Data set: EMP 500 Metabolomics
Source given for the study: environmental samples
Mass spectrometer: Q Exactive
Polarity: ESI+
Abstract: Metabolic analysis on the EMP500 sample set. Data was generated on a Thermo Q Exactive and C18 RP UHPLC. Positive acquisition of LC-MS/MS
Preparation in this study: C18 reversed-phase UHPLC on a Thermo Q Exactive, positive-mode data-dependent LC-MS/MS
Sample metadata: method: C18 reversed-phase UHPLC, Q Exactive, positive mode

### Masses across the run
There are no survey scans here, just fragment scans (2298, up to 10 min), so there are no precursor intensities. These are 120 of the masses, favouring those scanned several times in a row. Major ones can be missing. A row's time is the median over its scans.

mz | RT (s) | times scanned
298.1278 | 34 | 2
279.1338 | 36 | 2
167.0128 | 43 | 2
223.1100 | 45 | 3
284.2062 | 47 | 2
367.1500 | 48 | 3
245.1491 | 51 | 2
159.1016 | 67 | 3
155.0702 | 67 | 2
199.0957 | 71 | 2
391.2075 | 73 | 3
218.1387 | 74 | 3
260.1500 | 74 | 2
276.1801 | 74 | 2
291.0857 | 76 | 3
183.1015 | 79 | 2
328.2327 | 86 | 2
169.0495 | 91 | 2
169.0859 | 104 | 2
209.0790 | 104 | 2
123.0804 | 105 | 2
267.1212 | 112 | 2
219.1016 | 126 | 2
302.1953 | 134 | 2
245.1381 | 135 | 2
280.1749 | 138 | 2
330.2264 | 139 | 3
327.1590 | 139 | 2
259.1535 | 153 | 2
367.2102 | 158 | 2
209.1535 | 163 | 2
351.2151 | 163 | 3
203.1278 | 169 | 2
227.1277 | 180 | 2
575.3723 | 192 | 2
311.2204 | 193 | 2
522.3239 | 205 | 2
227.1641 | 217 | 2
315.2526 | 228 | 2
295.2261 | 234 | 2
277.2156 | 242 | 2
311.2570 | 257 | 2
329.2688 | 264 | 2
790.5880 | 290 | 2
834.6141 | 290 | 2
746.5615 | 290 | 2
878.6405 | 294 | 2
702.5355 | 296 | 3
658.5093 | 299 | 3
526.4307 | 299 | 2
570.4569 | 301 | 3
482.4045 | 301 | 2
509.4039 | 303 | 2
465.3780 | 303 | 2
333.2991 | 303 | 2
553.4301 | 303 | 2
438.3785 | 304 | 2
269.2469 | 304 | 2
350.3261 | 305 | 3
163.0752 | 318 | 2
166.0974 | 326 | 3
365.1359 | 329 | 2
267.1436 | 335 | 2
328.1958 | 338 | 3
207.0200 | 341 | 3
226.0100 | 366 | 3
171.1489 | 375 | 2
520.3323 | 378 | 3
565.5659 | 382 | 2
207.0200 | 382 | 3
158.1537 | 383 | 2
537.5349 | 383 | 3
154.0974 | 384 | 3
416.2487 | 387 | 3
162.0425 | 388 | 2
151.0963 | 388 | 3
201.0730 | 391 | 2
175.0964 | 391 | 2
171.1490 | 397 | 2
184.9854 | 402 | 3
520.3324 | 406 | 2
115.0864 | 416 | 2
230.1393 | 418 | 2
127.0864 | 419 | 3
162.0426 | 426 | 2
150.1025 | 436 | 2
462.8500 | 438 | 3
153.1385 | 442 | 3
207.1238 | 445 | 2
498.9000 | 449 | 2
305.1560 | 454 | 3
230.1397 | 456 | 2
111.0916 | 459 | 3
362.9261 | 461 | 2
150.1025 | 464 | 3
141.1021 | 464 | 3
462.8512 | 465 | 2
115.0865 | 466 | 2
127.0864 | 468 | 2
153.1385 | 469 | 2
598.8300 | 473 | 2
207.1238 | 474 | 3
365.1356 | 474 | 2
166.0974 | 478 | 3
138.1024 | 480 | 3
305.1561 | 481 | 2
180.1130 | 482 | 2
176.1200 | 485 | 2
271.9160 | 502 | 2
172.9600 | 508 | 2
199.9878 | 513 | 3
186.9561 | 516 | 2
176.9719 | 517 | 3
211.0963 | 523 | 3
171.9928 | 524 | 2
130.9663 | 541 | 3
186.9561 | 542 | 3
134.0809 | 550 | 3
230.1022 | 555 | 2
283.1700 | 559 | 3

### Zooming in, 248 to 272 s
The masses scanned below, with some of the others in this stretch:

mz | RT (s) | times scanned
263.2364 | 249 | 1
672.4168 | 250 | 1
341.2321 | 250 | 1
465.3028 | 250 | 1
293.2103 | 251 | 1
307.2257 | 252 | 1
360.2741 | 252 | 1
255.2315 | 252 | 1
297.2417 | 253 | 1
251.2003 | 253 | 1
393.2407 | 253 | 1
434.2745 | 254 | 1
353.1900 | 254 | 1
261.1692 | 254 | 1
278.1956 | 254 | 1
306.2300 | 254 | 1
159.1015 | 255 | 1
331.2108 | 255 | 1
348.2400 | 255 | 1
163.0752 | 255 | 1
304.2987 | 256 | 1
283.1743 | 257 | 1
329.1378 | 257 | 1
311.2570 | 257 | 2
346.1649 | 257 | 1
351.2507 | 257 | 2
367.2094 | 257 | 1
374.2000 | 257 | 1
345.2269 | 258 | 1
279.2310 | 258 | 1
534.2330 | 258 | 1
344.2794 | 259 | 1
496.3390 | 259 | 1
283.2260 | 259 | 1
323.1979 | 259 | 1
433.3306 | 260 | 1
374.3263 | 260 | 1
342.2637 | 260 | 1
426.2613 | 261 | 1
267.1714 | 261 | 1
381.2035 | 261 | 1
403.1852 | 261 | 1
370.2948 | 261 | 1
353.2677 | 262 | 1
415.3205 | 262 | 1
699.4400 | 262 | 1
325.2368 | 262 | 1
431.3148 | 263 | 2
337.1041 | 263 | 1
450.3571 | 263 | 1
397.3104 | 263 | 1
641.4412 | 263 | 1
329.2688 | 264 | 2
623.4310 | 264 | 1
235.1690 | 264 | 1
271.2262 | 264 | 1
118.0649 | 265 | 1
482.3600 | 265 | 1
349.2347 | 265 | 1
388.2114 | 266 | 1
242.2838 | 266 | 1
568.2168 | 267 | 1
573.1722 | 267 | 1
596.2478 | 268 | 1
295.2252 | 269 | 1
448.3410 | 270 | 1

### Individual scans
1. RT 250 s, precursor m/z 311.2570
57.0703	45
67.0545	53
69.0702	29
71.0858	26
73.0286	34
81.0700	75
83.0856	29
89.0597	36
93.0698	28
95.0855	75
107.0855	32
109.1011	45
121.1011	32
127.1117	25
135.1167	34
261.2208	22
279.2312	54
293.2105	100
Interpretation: Composition C19H35O3+; not identified further.
Assigned peaks:
  279.2312 C18H31O2+ (CH4O lost)
  261.2208 C18H29O+
  135.1167 C10H15+
  127.1117 C8H15O+
  121.1011 C9H13+
  109.1011 C8H13+
  107.0855 C8H11+
  95.0855 C7H11+
  93.0698 C7H9+
  83.0856 C6H11+
  81.0700 C6H9+
  73.0286 C3H5O2+
  71.0858 C5H11+
  69.0702 C5H9+
  67.0545 C5H7+
  57.0703 C4H9+

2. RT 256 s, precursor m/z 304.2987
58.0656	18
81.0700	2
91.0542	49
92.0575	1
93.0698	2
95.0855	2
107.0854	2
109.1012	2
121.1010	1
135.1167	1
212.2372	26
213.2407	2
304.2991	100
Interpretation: Tentatively Benzododecinium, CCCCCCCCCCCC[N+](C)(C)Cc1ccccc1 or a related isomer (C21H38N, [M]+).
Assigned peaks:
  304.2991 precursor
  212.2372 C14H30N+ (C7H8 lost)
  91.0542 C7H7+
  58.0656 C3H8N+

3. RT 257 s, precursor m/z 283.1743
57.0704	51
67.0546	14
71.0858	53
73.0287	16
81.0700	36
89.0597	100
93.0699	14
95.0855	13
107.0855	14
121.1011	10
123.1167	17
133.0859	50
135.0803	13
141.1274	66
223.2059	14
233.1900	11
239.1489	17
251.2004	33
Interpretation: [M+H]+ of C12H26O7; best candidate, uncertain: Hexaethylene glycol, OCCOCCOCCOCCOCCOCCO.
Possible structures for C12H26O7 [M+H]+ (probability):
  0.58 Hexaethylene glycol, OCCOCCOCCOCCOCCOCCO
  0.42 not listed
Assigned peaks:
  239.1489 C10H23O6+ (C2H4O lost)
  141.1274 C9H17O+
  135.0803 C9H11O+
  133.0859 C6H13O3+
  123.1167 C9H15+
  121.1011 C9H13+
  107.0855 C8H11+
  95.0855 C7H11+
  93.0699 C7H9+
  89.0597 C4H9O2+
  81.0700 C6H9+
  73.0287 C3H5O2+
  71.0858 C5H11+
  67.0546 C5H7+
  57.0704 C4H9+

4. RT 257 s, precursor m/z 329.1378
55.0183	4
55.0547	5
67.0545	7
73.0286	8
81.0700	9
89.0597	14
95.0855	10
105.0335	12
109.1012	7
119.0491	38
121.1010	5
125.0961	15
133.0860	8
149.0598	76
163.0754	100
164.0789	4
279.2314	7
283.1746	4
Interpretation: Likely formula C19H20O5 ([M+H]+, ion C19H21O5+). Likely class: Benzene and substituted derivatives.
Assigned peaks:
  163.0754 C10H11O2+
  149.0598 C9H9O2+
  125.0961 C8H13O+
  121.1010 C9H13+
  119.0491 C8H7O+
  109.1012 C8H13+
  105.0335 C7H5O+
  95.0855 C7H11+
  81.0700 C6H9+
  73.0286 C3H5O2+
  67.0545 C5H7+
  55.0547 C4H7+

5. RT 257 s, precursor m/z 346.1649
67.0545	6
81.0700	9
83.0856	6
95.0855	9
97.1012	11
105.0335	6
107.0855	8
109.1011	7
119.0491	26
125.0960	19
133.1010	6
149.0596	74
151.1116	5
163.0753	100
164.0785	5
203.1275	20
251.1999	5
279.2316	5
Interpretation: Comes out with scan 4, and together they fit one molecule, C19H20O5, as [M+H]+ there and [M+NH4]+ here. Tentatively 2-(2-benzoyloxyethoxy)ethyl 4-methylbenzoate, Cc1ccc(C(=O)OCCOCCOC(=O)c2ccccc2)cc1 or a related isomer (C19H20O5, [M+NH4]+).
Possible structures for C19H20O5 [M+NH4]+ (probability):
  0.38 2-(2-benzoyloxyethoxy)ethyl 4-methylbenzoate, Cc1ccc(C(=O)OCCOCCOC(=O)c2ccccc2)cc1
  0.62 not listed
Assigned peaks:
  203.1275 C10H19O4+
  163.0753 C10H11O2+
  151.1116 C10H15O+
  149.0596 C9H9O2+
  133.1010 C10H13+
  125.0960 C8H13O+
  119.0491 C8H7O+
  109.1011 C8H13+
  107.0855 C8H11+
  105.0335 C7H5O+
  97.1012 C7H13+
  95.0855 C7H11+
  83.0856 C6H11+
  81.0700 C6H9+
  67.0545 C5H7+

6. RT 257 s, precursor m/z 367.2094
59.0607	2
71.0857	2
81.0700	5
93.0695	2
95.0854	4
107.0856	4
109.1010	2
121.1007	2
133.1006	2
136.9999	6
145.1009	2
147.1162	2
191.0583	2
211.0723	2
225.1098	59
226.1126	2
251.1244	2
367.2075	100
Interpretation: Ion formula probably C18H32NaO6+.
Assigned peaks:
  367.2075 precursor
  225.1098 C10H18NaO4+
  145.1009 C11H13+
  133.1006 C10H13+
  107.0856 C8H11+
  95.0854 C7H11+
  81.0700 C6H9+

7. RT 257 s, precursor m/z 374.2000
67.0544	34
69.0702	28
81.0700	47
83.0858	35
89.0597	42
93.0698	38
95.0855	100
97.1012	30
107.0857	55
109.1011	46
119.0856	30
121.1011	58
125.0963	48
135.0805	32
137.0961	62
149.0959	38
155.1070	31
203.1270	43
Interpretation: By mass alone: 155.1070 C9H15O2+, 125.0963 C8H13O+, 121.1011 C9H13+, 119.0856 C9H11+, 109.1011 C8H13+, 107.0857 C8H11+, 97.1012 C7H13+, 95.0855 C7H11+, 93.0698 C7H9+, 89.0597 C4H9O2+, 83.0858 C6H11+, 81.0700 C6H9+, 69.0702 C5H9+, 67.0544 C5H7+. Possible markers: 89.0597 (polyethylene glycol unit). Formula candidates: C18H32NO5S+ 0.20. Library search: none.

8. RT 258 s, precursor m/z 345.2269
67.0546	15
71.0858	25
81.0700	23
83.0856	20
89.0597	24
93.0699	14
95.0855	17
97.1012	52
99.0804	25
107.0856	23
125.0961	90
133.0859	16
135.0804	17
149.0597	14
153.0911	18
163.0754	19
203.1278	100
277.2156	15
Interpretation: Likely formula C18H32O6 ([M+H]+, ion C18H33O6+).
Assigned peaks:
  203.1278 C10H19O4+
  163.0754 C10H11O2+
  153.0911 C9H13O2+
  149.0597 C9H9O2+
  135.0804 C9H11O+
  133.0859 C6H13O3+
  125.0961 C8H13O+
  107.0856 C8H11+
  99.0804 C6H11O+
  97.1012 C7H13+
  95.0855 C7H11+
  93.0699 C7H9+
  89.0597 C4H9O2+
  83.0856 C6H11+
  81.0700 C6H9+
  71.0858 C5H11+
  67.0546 C5H7+

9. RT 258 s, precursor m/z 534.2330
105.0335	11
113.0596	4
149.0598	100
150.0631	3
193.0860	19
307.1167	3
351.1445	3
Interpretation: Likely formula C27H32O10 ([M+NH4]+, ion C27H36NO10+).
Possible structures for C27H32O10 [M+NH4]+ (probability):
  0.20 O=C(CCCC(=O)OCCOCCOC(=O)c1ccccc1)OCCOCCOC(=O)c1ccccc1 (in silico)
  0.80 not listed
Assigned peaks:
  193.0860 C11H13O3+
  149.0598 C9H9O2+
  113.0596 C6H9O2+
  105.0335 C7H5O+

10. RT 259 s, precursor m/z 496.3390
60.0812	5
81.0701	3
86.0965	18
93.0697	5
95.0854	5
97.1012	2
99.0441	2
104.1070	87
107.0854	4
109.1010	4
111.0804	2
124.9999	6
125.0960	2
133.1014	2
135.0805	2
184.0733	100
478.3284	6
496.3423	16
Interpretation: lysophosphatidylcholine; LPC 16:0; C24H50NO7P; [M+H]+.
Assigned peaks:
  496.3423 precursor
  478.3284 C24H49NO6P+ (H2O lost)
  184.0733 C5H15NO4P+
  124.9999 C2H6O4P+
  104.1070 C5H14NO+
  95.0854 C7H11+
  93.0697 C7H9+
  86.0965 C5H12N+
  60.0812 C3H10N+

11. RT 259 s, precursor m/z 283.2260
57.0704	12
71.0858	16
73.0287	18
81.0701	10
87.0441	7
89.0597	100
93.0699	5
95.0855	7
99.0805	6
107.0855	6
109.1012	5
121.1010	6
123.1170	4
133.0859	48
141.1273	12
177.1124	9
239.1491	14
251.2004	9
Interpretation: Likely formula C17H30O3 ([M+H]+, ion C17H31O3+). A better scan would help confirm this.
Assigned peaks:
  251.2004 C16H27O2+ (CH4O lost)
  141.1273 C9H17O+
  123.1170 C9H15+
  121.1010 C9H13+
  109.1012 C8H13+
  107.0855 C8H11+
  99.0805 C6H11O+
  95.0855 C7H11+
  93.0699 C7H9+
  87.0441 C4H7O2+
  81.0701 C6H9+
  73.0287 C3H5O2+
  71.0858 C5H11+
  57.0704 C4H9+

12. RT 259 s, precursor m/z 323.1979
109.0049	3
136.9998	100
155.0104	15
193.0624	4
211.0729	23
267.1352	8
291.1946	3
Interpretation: [M+H]+ of C15H31O5P, probably butyl 3-dibutoxyphosphorylpropanoate, CCCCOC(=O)CCP(=O)(OCCCC)OCCCC. Likely class: Organic phosphonic acids and derivatives.
Possible structures for C15H31O5P [M+H]+ (probability):
  0.73 butyl 3-dibutoxyphosphorylpropanoate, CCCCOC(=O)CCP(=O)(OCCCC)OCCCC
  0.27 not listed
Assigned peaks:
  267.1352 C11H24O5P+ (C4H8 lost)
  211.0729 C7H16O5P+
  193.0624 C7H14O4P+
  155.0104 C3H8O5P+
  136.9998 C3H6O4P+

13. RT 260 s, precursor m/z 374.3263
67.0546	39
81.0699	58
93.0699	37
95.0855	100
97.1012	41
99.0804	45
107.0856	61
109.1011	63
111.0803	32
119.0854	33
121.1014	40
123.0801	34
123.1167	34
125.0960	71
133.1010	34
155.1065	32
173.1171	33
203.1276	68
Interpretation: Ion formula probably C21H44NO4+.
Assigned peaks:
  203.1276 C10H19O4+
  173.1171 C9H17O3+
  155.1065 C9H15O2+
  133.1010 C10H13+
  125.0960 C8H13O+
  123.1167 C9H15+
  123.0801 C8H11O+
  121.1014 C9H13+
  119.0854 C9H11+
  111.0803 C7H11O+
  109.1011 C8H13+
  107.0856 C8H11+
  99.0804 C6H11O+
  97.1012 C7H13+
  95.0855 C7H11+
  93.0699 C7H9+
  81.0699 C6H9+
  67.0546 C5H7+

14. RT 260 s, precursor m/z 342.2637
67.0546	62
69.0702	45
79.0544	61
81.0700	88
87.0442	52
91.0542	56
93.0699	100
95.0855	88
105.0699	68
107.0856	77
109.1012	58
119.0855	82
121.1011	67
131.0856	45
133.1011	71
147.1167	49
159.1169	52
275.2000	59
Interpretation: Likely formula C19H32O4 ([M+NH4]+, ion C19H36NO4+).
Assigned peaks:
  275.2000 C18H27O2+
  159.1169 C12H15+
  147.1167 C11H15+
  133.1011 C10H13+
  131.0856 C10H11+
  121.1011 C9H13+
  119.0855 C9H11+
  109.1012 C8H13+
  107.0856 C8H11+
  105.0699 C8H9+
  95.0855 C7H11+
  93.0699 C7H9+
  91.0542 C7H7+
  87.0442 C4H7O2+
  81.0700 C6H9+
  79.0544 C6H7+
  69.0702 C5H9+
  67.0546 C5H7+

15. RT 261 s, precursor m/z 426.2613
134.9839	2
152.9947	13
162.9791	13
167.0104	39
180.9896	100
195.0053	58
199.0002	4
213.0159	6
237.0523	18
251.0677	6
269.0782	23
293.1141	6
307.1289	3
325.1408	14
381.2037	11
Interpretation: Precursor loses C2H7N to 381.2037. Formula candidates: C19H41NO7P+ 0.34. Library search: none.

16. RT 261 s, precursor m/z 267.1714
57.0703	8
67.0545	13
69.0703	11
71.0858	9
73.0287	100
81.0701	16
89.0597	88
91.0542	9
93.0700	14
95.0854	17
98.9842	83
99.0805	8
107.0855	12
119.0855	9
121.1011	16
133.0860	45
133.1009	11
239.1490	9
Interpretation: Composition C12H28O4P+; not identified further. A better scan would help confirm this.

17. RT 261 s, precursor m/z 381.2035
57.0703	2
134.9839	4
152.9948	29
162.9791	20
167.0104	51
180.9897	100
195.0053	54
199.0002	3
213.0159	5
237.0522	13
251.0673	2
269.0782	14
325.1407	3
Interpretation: Ion formula probably C17H34O7P+.
Assigned peaks:
  269.0782 C9H18O7P+
  237.0522 C8H14O6P+
  213.0159 C5H10O7P+
  195.0053 C5H8O6P+
  180.9897 C4H6O6P+
  167.0104 C4H8O5P+
  162.9791 C4H4O5P+
  152.9948 C3H6O5P+
  134.9839 C3H4O4P+

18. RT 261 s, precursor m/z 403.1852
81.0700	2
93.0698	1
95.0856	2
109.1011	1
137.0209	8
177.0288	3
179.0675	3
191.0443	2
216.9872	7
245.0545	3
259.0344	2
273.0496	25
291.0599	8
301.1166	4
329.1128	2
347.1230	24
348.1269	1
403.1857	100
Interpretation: Precursor loses C4H8 to 347.1230. By mass alone: 109.1011 C8H13+, 95.0856 C7H11+, 93.0698 C7H9+, 81.0700 C6H9+. Formula: undetermined. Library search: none.

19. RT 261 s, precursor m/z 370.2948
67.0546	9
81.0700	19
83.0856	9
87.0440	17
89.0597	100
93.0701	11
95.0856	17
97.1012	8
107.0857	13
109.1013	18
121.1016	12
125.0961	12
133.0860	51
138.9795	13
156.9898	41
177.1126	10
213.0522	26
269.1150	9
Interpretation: Likely formula C21H36O4 ([M+NH4]+, ion C21H40NO4+).
Assigned peaks:
  125.0961 C8H13O+
  121.1016 C9H13+
  109.1013 C8H13+
  107.0857 C8H11+
  97.1012 C7H13+
  95.0856 C7H11+
  93.0701 C7H9+
  87.0440 C4H7O2+
  83.0856 C6H11+
  81.0700 C6H9+
  67.0546 C5H7+

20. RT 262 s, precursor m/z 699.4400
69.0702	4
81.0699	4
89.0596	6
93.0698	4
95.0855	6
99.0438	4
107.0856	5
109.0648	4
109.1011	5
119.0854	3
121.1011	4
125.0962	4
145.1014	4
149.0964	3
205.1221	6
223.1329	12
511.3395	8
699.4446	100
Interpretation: By mass alone: 149.0964 C10H13O+, 145.1014 C11H13+, 121.1011 C9H13+, 119.0854 C9H11+, 109.1011 C8H13+, 107.0856 C8H11+, 95.0855 C7H11+, 93.0698 C7H9+, 89.0596 C4H9O2+, 81.0699 C6H9+, 69.0702 C5H9+. Possible markers: 89.0596 (polyethylene glycol unit). Formula: undetermined. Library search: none.

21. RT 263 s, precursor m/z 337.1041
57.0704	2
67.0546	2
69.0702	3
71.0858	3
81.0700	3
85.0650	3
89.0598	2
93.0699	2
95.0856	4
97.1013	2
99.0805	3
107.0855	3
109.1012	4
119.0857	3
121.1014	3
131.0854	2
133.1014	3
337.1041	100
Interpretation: Likely formula C18H18O5 ([M+Na]+, ion C18H18NaO5+).
Assigned peaks:
  337.1041 precursor
  133.1014 C10H13+
  131.0854 C10H11+
  121.1014 C9H13+
  119.0857 C9H11+
  109.1012 C8H13+
  107.0855 C8H11+
  99.0805 C6H11O+
  97.1013 C7H13+
  95.0856 C7H11+
  93.0699 C7H9+
  85.0650 C5H9O+
  81.0700 C6H9+
  71.0858 C5H11+
  69.0702 C5H9+
  67.0546 C5H7+
  57.0704 C4H9+

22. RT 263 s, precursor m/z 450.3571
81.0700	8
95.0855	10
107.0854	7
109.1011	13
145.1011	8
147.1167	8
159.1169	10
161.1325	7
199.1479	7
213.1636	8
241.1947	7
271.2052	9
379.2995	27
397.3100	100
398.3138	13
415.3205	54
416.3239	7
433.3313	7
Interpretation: Likely formula C27H44O4 ([M+NH4]+, ion C27H48NO4+).
Possible structures for C27H44O4 [M+NH4]+ (probability):
  0.17 3beta,7alpha-Dihydroxy-5-cholestenoate, CC(CCCC(C)C1CCC2C3C(O)C=C4CC(O)CCC4(C)C3CCC12C)C(=O)O
  0.03 CC(CCCC(C)C1CCC2C3=CCC4CC(O)CCC4(C)C3CC(O)C21C)C(=O)O (in silico)
  0.80 not listed
Assigned peaks:
  433.3313 C27H45O4+ (NH3 lost)
  415.3205 C27H43O3+ (H2O + NH3 lost)
  397.3100 C27H41O2+ (2 H2O + NH3 lost)
  379.2995 C27H39O+
  241.1947 C18H25+
  213.1636 C16H21+
  199.1479 C15H19+
  161.1325 C12H17+
  159.1169 C12H15+
  147.1167 C11H15+
  145.1011 C11H13+
  109.1011 C8H13+
  107.0854 C8H11+
  95.0855 C7H11+
  81.0700 C6H9+

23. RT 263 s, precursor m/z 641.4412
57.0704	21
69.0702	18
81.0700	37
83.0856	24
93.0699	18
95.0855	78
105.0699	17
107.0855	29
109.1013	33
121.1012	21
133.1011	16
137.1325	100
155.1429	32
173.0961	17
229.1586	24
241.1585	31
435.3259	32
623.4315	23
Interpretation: Composition C39H61O7+; not identified further. A better scan would help confirm this.
Assigned peaks:
  623.4315 C39H59O6+ (H2O lost)
  435.3259 C30H43O2+
  241.1585 C17H21O+
  229.1586 C16H21O+
  173.0961 C12H13O+
  155.1429 C10H19O+
  137.1325 C10H17+
  133.1011 C10H13+
  121.1012 C9H13+
  109.1013 C8H13+
  107.0855 C8H11+
  105.0699 C8H9+
  95.0855 C7H11+
  93.0699 C7H9+
  83.0856 C6H11+
  81.0700 C6H9+
  69.0702 C5H9+
  57.0704 C4H9+

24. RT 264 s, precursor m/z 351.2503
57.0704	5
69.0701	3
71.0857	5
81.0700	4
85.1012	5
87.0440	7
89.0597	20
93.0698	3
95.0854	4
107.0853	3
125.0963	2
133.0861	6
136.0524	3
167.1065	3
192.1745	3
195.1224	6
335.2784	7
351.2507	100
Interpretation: Likely formula C21H34O4 ([M+H]+, ion C21H35O4+). A better scan would help confirm this.
Assigned peaks:
  351.2507 precursor
  167.1065 C10H15O2+
  136.0524 C8H8O2+•
  125.0963 C8H13O+
  107.0853 C8H11+
  95.0854 C7H11+
  93.0698 C7H9+
  87.0440 C4H7O2+
  85.1012 C6H13+
  81.0700 C6H9+
  71.0857 C5H11+
  69.0701 C5H9+
  57.0704 C4H9+

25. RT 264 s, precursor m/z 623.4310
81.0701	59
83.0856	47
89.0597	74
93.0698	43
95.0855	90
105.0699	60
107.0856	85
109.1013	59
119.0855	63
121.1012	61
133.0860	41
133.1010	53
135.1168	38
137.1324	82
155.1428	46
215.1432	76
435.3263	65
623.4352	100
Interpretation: By mass alone: 137.1324 C10H17+, 135.1168 C10H15+, 133.1010 C10H13+, 133.0860 C6H13O3+, 121.1012 C9H13+, 119.0855 C9H11+, 109.1013 C8H13+, 107.0856 C8H11+, 105.0699 C8H9+, 95.0855 C7H11+, 93.0698 C7H9+, 89.0597 C4H9O2+, 83.0856 C6H11+, 81.0701 C6H9+. Possible markers: 133.0860 (polyethylene glycol unit), 89.0597 (polyethylene glycol unit). Formula: undetermined. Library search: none.

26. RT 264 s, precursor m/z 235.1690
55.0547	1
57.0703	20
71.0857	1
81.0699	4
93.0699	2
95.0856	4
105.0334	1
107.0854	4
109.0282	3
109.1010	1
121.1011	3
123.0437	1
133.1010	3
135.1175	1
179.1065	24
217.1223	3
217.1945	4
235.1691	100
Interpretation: Likely formula C15H22O2 ([M+H]+, ion C15H23O2+). A better scan would help confirm this.
Possible structures for C15H22O2 [M+H]+ (probability):
  0.41 3,5-Ditert-butyl-4-hydroxybenzaldehyde, CC(C)(C)c1cc(C=O)cc(C(C)(C)C)c1O
  0.03 3,5-Di-tert-butylsalicylaldehyde, CC(C)(C)c1cc(C=O)c(O)c(C(C)(C)C)c1
  0.03 CC(C)(C)Cc1cc(O)c2c(c1C(C)(C)C)O2
  0.53 not listed
Assigned peaks:
  235.1691 precursor
  179.1065 C11H15O2+ (C4H8 lost)
  135.1175 C10H15+
  133.1010 C10H13+
  123.0437 C7H7O2+
  121.1011 C9H13+
  109.1010 C8H13+
  109.0282 C6H5O2+
  107.0854 C8H11+
  105.0334 C7H5O+
  95.0856 C7H11+
  93.0699 C7H9+
  81.0699 C6H9+
  71.0857 C5H11+
  57.0703 C4H9+
  55.0547 C4H7+

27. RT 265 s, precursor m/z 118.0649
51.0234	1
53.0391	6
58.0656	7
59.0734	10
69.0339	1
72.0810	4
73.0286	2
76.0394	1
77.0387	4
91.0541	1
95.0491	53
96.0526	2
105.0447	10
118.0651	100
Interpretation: Ion formula probably C8H8N+.

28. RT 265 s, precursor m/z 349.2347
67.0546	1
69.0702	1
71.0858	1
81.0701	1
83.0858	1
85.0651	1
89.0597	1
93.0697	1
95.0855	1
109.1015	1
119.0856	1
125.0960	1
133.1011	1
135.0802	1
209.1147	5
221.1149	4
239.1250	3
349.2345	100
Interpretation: Ion formula probably C19H34NaO4+.
Assigned peaks:
  349.2345 precursor
  239.1250 C11H20NaO4+
  221.1149 C11H18NaO3+
  209.1147 C10H18NaO3+
  135.0802 C9H11O+
  133.1011 C10H13+
  125.0960 C8H13O+
  119.0856 C9H11+
  109.1015 C8H13+
  95.0855 C7H11+
  93.0697 C7H9+
  85.0651 C5H9O+
  83.0858 C6H11+
  81.0701 C6H9+
  71.0858 C5H11+
  69.0702 C5H9+
  67.0546 C5H7+

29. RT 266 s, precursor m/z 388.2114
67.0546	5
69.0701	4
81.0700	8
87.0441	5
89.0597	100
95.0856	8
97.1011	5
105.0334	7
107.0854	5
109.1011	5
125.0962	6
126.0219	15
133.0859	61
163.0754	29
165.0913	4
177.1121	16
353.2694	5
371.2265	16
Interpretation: Ion formula probably C22H30NO5+.
Assigned peaks:
  165.0913 C10H13O2+
  163.0754 C10H11O2+
  125.0962 C8H13O+
  109.1011 C8H13+
  107.0854 C8H11+
  105.0334 C7H5O+
  97.1011 C7H13+
  95.0856 C7H11+
  87.0441 C4H7O2+
  81.0700 C6H9+
  69.0701 C5H9+
  67.0546 C5H7+

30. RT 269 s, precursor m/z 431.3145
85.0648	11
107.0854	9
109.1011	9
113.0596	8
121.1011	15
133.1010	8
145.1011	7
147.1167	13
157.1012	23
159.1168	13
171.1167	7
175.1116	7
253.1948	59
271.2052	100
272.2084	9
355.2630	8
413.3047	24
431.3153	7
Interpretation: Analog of diosgenin (CC1CCC2(OC1)OC1CC3C4CC=C5CC(O)CCC5(C)C4CCC3(C)C1C2C); mass difference +15.9949, +O. Likely C27H42O4, observed as [M+H]+. Most simply an extra oxygen (hydroxylated or oxidized form), position undetermined. The scaffold is a hypothesis.
Assigned peaks:
  431.3153 precursor
  271.2052 C19H27O+
  253.1948 C19H25+
  175.1116 C12H15O+
  171.1167 C13H15+
  159.1168 C12H15+
  157.1012 C12H13+
  147.1167 C11H15+
  145.1011 C11H13+
  133.1010 C10H13+
  121.1011 C9H13+
  109.1011 C8H13+
  107.0854 C8H11+

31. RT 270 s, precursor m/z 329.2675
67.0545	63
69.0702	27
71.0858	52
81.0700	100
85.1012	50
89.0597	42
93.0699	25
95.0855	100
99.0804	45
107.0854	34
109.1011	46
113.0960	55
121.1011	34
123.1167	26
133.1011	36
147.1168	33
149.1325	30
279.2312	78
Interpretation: Tentatively the lipid FA 18:1;O2 methyl ester (C19H36O4, [M+H]+).
Assigned peaks:
  279.2312 C18H31O2+
  149.1325 C11H17+
  147.1168 C11H15+
  133.1011 C10H13+
  123.1167 C9H15+
  121.1011 C9H13+
  113.0960 C7H13O+
  109.1011 C8H13+
  107.0854 C8H11+
  99.0804 C6H11O+
  95.0855 C7H11+
  93.0699 C7H9+
  85.1012 C6H13+
  81.0700 C6H9+
  71.0858 C5H11+
  69.0702 C5H9+
  67.0545 C5H7+

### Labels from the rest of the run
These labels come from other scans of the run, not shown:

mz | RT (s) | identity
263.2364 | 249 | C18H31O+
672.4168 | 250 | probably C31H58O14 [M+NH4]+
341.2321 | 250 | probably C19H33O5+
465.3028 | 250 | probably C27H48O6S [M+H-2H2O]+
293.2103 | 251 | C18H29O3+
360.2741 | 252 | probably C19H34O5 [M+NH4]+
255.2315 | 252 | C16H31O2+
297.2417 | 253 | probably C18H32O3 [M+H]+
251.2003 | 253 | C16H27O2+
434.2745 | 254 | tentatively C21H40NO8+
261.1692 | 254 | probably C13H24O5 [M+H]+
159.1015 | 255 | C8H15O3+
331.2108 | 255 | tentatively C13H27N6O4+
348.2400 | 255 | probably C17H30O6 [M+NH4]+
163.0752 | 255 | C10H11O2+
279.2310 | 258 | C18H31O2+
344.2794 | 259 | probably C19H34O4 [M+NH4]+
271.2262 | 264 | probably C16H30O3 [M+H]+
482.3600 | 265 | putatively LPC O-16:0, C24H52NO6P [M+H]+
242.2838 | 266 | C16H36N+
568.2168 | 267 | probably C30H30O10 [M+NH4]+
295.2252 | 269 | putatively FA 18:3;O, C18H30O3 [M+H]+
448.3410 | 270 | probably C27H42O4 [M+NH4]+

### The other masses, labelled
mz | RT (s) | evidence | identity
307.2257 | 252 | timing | probably [M+H-2H2O]+ of the molecule that gives 360.2741 (C19H34O5)
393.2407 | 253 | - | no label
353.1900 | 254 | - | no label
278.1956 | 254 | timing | probably [M+NH4]+ of the molecule that gives 261.1692 (C13H24O5)
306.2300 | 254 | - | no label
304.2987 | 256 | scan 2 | tentatively Benzododecinium or an isomer, C21H38N [M]+, usually a lab contaminant
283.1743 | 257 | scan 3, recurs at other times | tentatively Hexaethylene glycol, C12H26O7 [M+H]+, usually a lab contaminant (perhaps background, or a peak's tail)
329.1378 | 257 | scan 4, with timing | probably [M+H]+ of the molecule that gives 346.1649 (tentatively 2-(2-benzoyloxyethoxy)ethyl 4-methylbenzoate or an isomer), usually a lab contaminant
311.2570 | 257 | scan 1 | C19H35O3+
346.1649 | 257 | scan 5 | tentatively 2-(2-benzoyloxyethoxy)ethyl 4-methylbenzoate or an isomer, C19H20O5 [M+NH4]+, usually a lab contaminant
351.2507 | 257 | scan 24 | probably C21H34O4 [M+H]+
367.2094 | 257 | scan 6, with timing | probably [M+Na]+ of the molecule that gives 345.2269 (C18H32O6)
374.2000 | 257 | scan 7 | no label
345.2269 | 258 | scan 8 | probably C18H32O6 [M+H]+
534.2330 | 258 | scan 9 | probably C27H32O10 [M+NH4]+
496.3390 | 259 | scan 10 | LPC 16:0, C24H50NO7P [M+H]+
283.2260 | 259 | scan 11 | probably C17H30O3 [M+H]+
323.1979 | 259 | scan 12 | likely butyl 3-dibutoxyphosphorylpropanoate, C15H31O5P [M+H]+, usually a lab contaminant
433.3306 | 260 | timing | probably [M+H]+ of the molecule that gives 450.3571 (C27H44O4)
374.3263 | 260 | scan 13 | tentatively C21H44NO4+
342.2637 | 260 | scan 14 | probably C19H32O4 [M+NH4]+
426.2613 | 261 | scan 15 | no label
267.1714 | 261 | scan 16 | probably C12H28O4P+
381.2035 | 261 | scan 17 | tentatively C17H34O7P+
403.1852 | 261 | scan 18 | no label
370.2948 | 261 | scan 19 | probably C21H36O4 [M+NH4]+
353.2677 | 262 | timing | probably [M+H]+ of the molecule that gives 370.2948 (C21H36O4)
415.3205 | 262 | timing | probably [M+H-H2O]+ of the molecule that gives 450.3571 (C27H44O4)
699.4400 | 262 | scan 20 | no label
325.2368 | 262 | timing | probably [M+H]+ of the molecule that gives 342.2637 (C19H32O4)
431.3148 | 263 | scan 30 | probably C27H42O4 [M+H]+
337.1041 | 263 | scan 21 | probably C18H18O5 [M+Na]+
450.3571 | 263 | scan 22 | probably C27H44O4 [M+NH4]+
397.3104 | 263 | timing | probably [M+H-2H2O]+ of the molecule that gives 450.3571 (C27H44O4)
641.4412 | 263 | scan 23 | probably C39H61O7+
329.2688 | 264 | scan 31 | tentatively FA 18:1;O2 methyl ester, C19H36O4 [M+H]+
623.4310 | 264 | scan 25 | no label
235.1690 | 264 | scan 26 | probably C15H22O2 [M+H]+
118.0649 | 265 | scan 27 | tentatively C8H8N+
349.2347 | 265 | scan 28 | tentatively C19H34NaO4+
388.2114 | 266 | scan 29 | tentatively C22H30NO5+
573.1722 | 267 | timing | probably [M+Na]+ of the molecule that gives 568.2168 (C30H30O10)
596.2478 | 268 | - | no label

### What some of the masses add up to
- At 252 s, 2 masses probably come from one molecule, C19H34O5: 360.2741 [M+NH4]+ and 307.2257 [M+H-2H2O]+.
- At 254 s, 2 masses probably come from one molecule, C13H24O5: 261.1692 [M+H]+ and 278.1956 [M+NH4]+.
- At 257 s, 2 masses probably come from one molecule, tentatively 2-(2-benzoyloxyethoxy)ethyl 4-methylbenzoate or an isomer (C19H20O5), usually a lab contaminant: 346.1649 [M+NH4]+ and 329.1378 [M+H]+.
- At 258 s, 2 masses probably come from one molecule, C18H32O6: 345.2269 [M+H]+ and 367.2094 [M+Na]+.
- At 260 s, 2 masses probably come from one molecule, C19H32O4: 342.2637 [M+NH4]+ and 325.2368 [M+H]+.
- At 261 s, 2 masses probably come from one molecule, C21H36O4: 370.2948 [M+NH4]+ and 353.2677 [M+H]+.
- At 263 s, 4 masses probably come from one molecule, C27H44O4: 450.3571 [M+NH4]+, 433.3306 [M+H]+, 415.3205 [M+H-H2O]+ and 397.3104 [M+H-2H2O]+.
- At 267 s, 2 masses probably come from one molecule, C30H30O10: 568.2168 [M+NH4]+ and 573.1722 [M+Na]+.